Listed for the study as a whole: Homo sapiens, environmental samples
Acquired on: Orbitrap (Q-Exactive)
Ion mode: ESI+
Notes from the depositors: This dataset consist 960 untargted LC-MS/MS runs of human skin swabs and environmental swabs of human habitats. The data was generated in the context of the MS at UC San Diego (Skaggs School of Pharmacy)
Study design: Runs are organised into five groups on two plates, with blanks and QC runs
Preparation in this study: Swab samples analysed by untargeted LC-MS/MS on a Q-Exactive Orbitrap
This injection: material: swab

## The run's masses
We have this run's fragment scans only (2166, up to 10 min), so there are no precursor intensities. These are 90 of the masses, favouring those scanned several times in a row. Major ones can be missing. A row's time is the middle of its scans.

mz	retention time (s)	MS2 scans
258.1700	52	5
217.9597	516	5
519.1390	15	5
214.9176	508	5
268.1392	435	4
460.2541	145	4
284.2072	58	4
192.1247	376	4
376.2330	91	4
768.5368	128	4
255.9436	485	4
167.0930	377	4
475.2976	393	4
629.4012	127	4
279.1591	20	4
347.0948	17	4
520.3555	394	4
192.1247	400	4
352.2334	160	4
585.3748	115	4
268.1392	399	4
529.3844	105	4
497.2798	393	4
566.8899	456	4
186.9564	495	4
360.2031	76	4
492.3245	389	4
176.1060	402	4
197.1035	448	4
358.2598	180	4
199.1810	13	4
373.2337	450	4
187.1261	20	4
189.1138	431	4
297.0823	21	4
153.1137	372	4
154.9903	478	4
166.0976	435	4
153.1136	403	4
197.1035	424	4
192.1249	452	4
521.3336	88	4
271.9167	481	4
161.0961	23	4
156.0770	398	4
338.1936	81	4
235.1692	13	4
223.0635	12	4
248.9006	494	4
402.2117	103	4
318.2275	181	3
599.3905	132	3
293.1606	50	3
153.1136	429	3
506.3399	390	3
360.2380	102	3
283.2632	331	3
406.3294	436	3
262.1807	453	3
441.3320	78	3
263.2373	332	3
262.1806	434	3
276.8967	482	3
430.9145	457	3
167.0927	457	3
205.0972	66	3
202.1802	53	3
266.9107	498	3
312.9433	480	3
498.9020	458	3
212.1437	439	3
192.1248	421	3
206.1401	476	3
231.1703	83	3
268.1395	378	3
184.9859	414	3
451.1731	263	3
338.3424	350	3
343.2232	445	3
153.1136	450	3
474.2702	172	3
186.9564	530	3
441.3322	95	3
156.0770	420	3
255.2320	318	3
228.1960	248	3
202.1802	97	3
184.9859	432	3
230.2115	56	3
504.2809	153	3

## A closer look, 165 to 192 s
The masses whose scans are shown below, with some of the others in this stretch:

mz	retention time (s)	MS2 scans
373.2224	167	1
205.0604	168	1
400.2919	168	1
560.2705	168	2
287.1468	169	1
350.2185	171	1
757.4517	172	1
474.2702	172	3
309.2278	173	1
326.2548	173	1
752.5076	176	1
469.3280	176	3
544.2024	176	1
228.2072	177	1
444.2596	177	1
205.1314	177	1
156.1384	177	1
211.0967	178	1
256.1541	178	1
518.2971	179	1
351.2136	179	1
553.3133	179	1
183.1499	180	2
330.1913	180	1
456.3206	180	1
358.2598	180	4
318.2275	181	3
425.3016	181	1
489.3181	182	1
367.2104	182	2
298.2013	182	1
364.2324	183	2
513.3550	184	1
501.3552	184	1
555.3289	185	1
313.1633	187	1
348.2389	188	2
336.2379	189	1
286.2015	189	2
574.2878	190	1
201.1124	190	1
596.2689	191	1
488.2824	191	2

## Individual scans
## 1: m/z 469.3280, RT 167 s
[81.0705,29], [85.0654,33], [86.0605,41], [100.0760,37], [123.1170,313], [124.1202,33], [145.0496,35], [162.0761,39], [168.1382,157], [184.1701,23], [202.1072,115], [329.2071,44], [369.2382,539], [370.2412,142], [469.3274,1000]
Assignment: Ion formula probably C28H46NaO4+. Another ion of the same compound would help confirm this.

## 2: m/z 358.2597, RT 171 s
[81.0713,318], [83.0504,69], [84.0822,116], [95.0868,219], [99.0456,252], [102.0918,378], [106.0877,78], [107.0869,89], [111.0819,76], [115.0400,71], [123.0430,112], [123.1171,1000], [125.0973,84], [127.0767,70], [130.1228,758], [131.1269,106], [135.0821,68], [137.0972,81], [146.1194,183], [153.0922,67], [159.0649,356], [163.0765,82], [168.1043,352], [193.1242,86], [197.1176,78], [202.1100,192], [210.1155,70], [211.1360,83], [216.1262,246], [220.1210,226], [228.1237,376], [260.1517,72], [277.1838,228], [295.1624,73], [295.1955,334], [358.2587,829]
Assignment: Ion formula C19H36NO5+; adduct and structure open. This scan alone may not settle the call.

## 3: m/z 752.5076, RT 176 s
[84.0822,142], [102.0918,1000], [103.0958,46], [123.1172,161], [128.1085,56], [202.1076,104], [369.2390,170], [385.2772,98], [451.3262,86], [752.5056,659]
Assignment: Small ions: 102.0918 C5H12NO+. No formula scored well. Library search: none.

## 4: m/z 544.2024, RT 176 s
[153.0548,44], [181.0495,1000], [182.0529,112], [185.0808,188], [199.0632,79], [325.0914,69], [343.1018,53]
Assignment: [M+NH4]+ of C24H30O13; a weak lead is COc1cc(C(=O)OCC2OC(Oc3cc(OC)c(OC)c(OC)c3)C(O)C(O)C2O)cc(OC)c1O or something close to it. (p = 0.53). Likely class: Tannins.
Annotated peaks:
153.0548 C8H9O3+
181.0495 C9H9O4+
185.0808 C9H13O4+
325.0914 C15H17O8+
Chance of each structure for C24H30O13 [M+NH4]+:
COc1cc(C(=O)OCC2OC(Oc3cc(OC)c(OC)c(OC)c3)C(O)C(O)C2O)cc(OC)c1O (0.38)
none of these (0.62)

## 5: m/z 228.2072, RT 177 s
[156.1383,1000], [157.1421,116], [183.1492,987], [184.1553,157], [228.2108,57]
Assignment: Ion formula probably C12H26N3O+. This scan alone may not settle the call. (p = 0.84).
Annotated peaks:
156.1383 C9H18NO+ (C3H8N2 lost)
183.1492 C10H19N2O+ (C2H7N lost)

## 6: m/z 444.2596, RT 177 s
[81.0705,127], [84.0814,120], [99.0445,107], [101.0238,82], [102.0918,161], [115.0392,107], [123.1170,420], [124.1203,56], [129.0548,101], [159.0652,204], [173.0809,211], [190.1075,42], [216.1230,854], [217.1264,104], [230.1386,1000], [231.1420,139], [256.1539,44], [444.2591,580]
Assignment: Ion formula probably C22H38NO8+. (p = 0.69).
Annotated peaks:
81.0705 C6H9+
84.0814 C5H10N+
99.0445 C5H7O2+
101.0238 C4H5O3+
102.0918 C5H12NO+
115.0392 C5H7O3+
129.0548 C6H9O3+
159.0652 C7H11O4+
173.0809 C8H13O4+
190.1075 C8H16NO4+
216.1230 C10H18NO4+
230.1386 C11H20NO4+
444.2591 precursor
Chance of each structure for C22H37NO8 [M+H]+:
CCOC(=O)CCC(=O)OCCN1C(C)(C)CC(OC(=O)CCC(=O)OC)CC1(C)C (in silico) (0.12)
none of these (0.88)

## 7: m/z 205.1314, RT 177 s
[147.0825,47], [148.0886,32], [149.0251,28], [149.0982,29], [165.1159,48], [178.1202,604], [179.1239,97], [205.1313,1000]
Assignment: Ion formula probably C10H18N2NaO+. This scan alone may not settle the call. (p = 0.83).
Annotated peaks:
178.1202 C9H17NNaO+ (HCN lost)
205.1313 precursor

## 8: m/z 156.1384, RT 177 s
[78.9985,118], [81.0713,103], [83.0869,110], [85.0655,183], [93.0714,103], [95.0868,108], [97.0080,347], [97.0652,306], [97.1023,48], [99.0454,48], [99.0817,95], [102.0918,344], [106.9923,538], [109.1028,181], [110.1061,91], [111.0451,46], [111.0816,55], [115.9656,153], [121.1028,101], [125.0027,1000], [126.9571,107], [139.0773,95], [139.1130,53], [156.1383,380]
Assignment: Ion formula C9H18NO+; adduct and structure open. Some main peaks are unassigned, so the spectrum may be mixed.

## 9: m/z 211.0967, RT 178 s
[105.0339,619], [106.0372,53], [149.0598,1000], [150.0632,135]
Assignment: Likely 2-(2-Hydroxyethoxy)ethyl benzoate, O=C(OCCOCCO)c1ccccc1 (C11H14O4, [M+H]+). (p = 0.75). Likely class: Benzene and substituted derivatives.
Annotated peaks:
105.0339 C7H5O+ benzoyl
149.0598 C9H9O2+ (piece *CCOC(=O)c1ccccc1)
Chance of each structure for C11H14O4 [M+H]+:
2-(2-Hydroxyethoxy)ethyl benzoate, O=C(OCCOCCO)c1ccccc1 (0.75)
none of these (0.25)

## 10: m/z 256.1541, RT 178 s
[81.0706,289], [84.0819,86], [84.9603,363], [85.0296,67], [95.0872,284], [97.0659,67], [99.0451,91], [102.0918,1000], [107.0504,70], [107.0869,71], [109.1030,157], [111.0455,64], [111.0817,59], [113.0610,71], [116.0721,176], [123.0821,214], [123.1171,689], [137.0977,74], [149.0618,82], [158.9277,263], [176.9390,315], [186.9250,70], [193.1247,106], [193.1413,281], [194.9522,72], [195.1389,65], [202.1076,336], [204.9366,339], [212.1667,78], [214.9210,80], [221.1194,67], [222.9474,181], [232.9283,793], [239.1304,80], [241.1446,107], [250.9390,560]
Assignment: Ion formula probably C13H22NO4+. Some main peaks are unassigned, so the spectrum may be mixed.

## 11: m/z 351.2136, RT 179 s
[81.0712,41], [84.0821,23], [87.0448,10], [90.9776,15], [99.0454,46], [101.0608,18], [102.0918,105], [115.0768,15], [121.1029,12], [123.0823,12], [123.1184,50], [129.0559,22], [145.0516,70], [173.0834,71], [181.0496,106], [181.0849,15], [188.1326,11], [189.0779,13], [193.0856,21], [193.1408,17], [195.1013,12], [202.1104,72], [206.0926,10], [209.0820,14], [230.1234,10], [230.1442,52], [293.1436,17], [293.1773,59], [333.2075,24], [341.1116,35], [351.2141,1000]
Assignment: Small ions: 145.0516 C7H5N4+, 102.0918 C5H12NO+, 87.0448 C4H7O2+. No formula scored well. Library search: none.

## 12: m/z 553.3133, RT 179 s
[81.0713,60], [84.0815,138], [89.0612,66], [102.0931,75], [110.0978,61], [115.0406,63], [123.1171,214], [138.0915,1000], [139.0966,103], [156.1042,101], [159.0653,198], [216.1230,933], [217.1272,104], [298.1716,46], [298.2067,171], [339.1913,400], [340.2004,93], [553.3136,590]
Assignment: Small ions: 138.0915 C8H12NO+, 84.0815 C5H10N+. No formula scored well. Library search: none.

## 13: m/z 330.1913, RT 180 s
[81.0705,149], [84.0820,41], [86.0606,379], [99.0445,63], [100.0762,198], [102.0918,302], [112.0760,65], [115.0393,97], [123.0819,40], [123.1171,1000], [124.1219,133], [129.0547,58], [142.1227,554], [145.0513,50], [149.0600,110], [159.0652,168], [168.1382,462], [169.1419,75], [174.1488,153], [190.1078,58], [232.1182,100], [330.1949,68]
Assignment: Ion formula C16H28NO6+; adduct and structure open. (p = 0.94).
Annotated peaks:
81.0705 C6H9+
86.0606 C4H8NO+
99.0445 C5H7O2+
100.0762 C5H10NO+
102.0918 C5H12NO+
112.0760 C6H10NO+
115.0393 C5H7O3+
129.0547 C6H9O3+
142.1227 C8H16NO+
149.0600 C9H9O2+
159.0652 C7H11O4+
168.1382 C10H18NO+
174.1488 C9H20NO2+
190.1078 C8H16NO4+
232.1182 C10H18NO5+ (C6H10O lost)
330.1949 precursor

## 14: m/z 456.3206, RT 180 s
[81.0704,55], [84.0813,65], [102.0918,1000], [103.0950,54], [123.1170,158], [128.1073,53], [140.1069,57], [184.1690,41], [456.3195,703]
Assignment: Small ions: 140.1069 C8H14NO+, 128.1073 C7H14NO+, 102.0918 C5H12NO+, 84.0813 C5H10N+, 81.0704 C6H9+. No formula scored well. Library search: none.

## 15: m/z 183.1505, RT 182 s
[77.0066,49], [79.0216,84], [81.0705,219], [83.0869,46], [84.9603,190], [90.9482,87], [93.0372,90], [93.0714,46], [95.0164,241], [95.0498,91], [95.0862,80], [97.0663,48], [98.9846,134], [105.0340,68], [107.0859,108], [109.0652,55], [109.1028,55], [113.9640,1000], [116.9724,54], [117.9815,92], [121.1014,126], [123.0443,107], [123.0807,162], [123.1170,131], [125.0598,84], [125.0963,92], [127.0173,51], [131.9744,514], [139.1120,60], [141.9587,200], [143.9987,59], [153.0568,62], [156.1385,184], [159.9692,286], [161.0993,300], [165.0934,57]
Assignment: Small ions: 156.1385 C9H18NO+, 139.1120 C9H15O+, 125.0963 C8H13O+, 123.0807 C8H11O+, 121.1014 C9H13+, 109.0652 C7H9O+, 107.0859 C8H11+, 95.0862 C7H11+, 95.0498 C6H7O+, 81.0705 C6H9+. No formula scored well. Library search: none.

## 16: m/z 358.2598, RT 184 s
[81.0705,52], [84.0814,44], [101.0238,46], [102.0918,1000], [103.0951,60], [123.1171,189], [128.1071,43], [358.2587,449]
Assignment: Ion formula probably C19H36NO5+. (p = 0.61).
Annotated peaks:
81.0705 C6H9+
84.0814 C5H10N+
101.0238 C4H5O3+
102.0918 C5H12NO+
128.1071 C7H14NO+
358.2587 precursor
Chance of each structure for C19H35NO5 [M+H]+:
CCCCOC(=O)CCC(=O)OC1CC(C)(C)N(CCO)C(C)(C)C1 (in silico) (0.12)
none of these (0.88)

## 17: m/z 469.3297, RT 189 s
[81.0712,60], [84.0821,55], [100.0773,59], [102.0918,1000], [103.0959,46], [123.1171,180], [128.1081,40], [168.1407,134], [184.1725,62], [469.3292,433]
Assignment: Small ions: 102.0918 C5H12NO+. No formula scored well. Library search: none.

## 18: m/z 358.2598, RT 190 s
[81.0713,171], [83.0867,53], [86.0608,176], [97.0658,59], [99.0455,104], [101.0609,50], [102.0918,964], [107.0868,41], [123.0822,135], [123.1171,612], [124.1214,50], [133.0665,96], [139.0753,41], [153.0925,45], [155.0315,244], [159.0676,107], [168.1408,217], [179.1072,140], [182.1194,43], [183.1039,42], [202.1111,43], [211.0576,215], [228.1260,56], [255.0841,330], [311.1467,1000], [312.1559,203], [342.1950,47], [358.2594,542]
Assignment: Ion formula probably C19H36NO5+. This scan alone may not settle the call.

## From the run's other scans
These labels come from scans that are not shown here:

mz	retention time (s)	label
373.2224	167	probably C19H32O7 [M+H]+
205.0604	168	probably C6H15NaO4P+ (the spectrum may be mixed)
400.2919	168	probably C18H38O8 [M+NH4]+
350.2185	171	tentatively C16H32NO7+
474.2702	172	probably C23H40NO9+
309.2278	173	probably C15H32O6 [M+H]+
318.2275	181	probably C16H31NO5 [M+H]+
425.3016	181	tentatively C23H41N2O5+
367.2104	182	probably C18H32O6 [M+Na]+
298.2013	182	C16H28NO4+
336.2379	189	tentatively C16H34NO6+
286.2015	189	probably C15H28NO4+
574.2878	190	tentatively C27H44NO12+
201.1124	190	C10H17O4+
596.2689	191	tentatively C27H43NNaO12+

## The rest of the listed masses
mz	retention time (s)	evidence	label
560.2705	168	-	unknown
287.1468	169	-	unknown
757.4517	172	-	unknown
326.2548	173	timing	probably [M+NH4]+ of the molecule that gives 309.2278 (C15H32O6)
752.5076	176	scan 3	unknown
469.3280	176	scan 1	tentatively C28H46NaO4+
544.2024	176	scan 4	tentatively COc1cc(C(=O)OCC2OC(Oc3cc(OC)c(OC)c(OC)c3)C(O)C(O)C2O)cc(OC)c1O or an isomer, C24H30O13 [M+NH4]+
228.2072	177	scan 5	tentatively C12H26N3O+
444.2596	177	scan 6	tentatively C22H38NO8+
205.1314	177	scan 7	tentatively C10H18N2NaO+
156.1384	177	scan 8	probably C9H18NO+ (the spectrum may be mixed)
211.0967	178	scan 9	likely 2-(2-Hydroxyethoxy)ethyl benzoate, C11H14O4 [M+H]+, usually a lab contaminant
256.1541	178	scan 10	tentatively C13H22NO4+ (the spectrum may be mixed)
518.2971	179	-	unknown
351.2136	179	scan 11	unknown
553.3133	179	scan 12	unknown
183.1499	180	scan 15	unknown
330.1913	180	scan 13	C16H28NO6+
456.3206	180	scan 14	unknown
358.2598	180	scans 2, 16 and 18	probably C19H36NO5+
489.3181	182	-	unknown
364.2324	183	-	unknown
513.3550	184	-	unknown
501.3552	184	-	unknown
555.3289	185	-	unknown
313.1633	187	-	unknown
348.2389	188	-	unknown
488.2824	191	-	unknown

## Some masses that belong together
- At 173 s, 2 masses probably come from one molecule, C15H32O6: 309.2278 [M+H]+ and 326.2548 [M+NH4]+.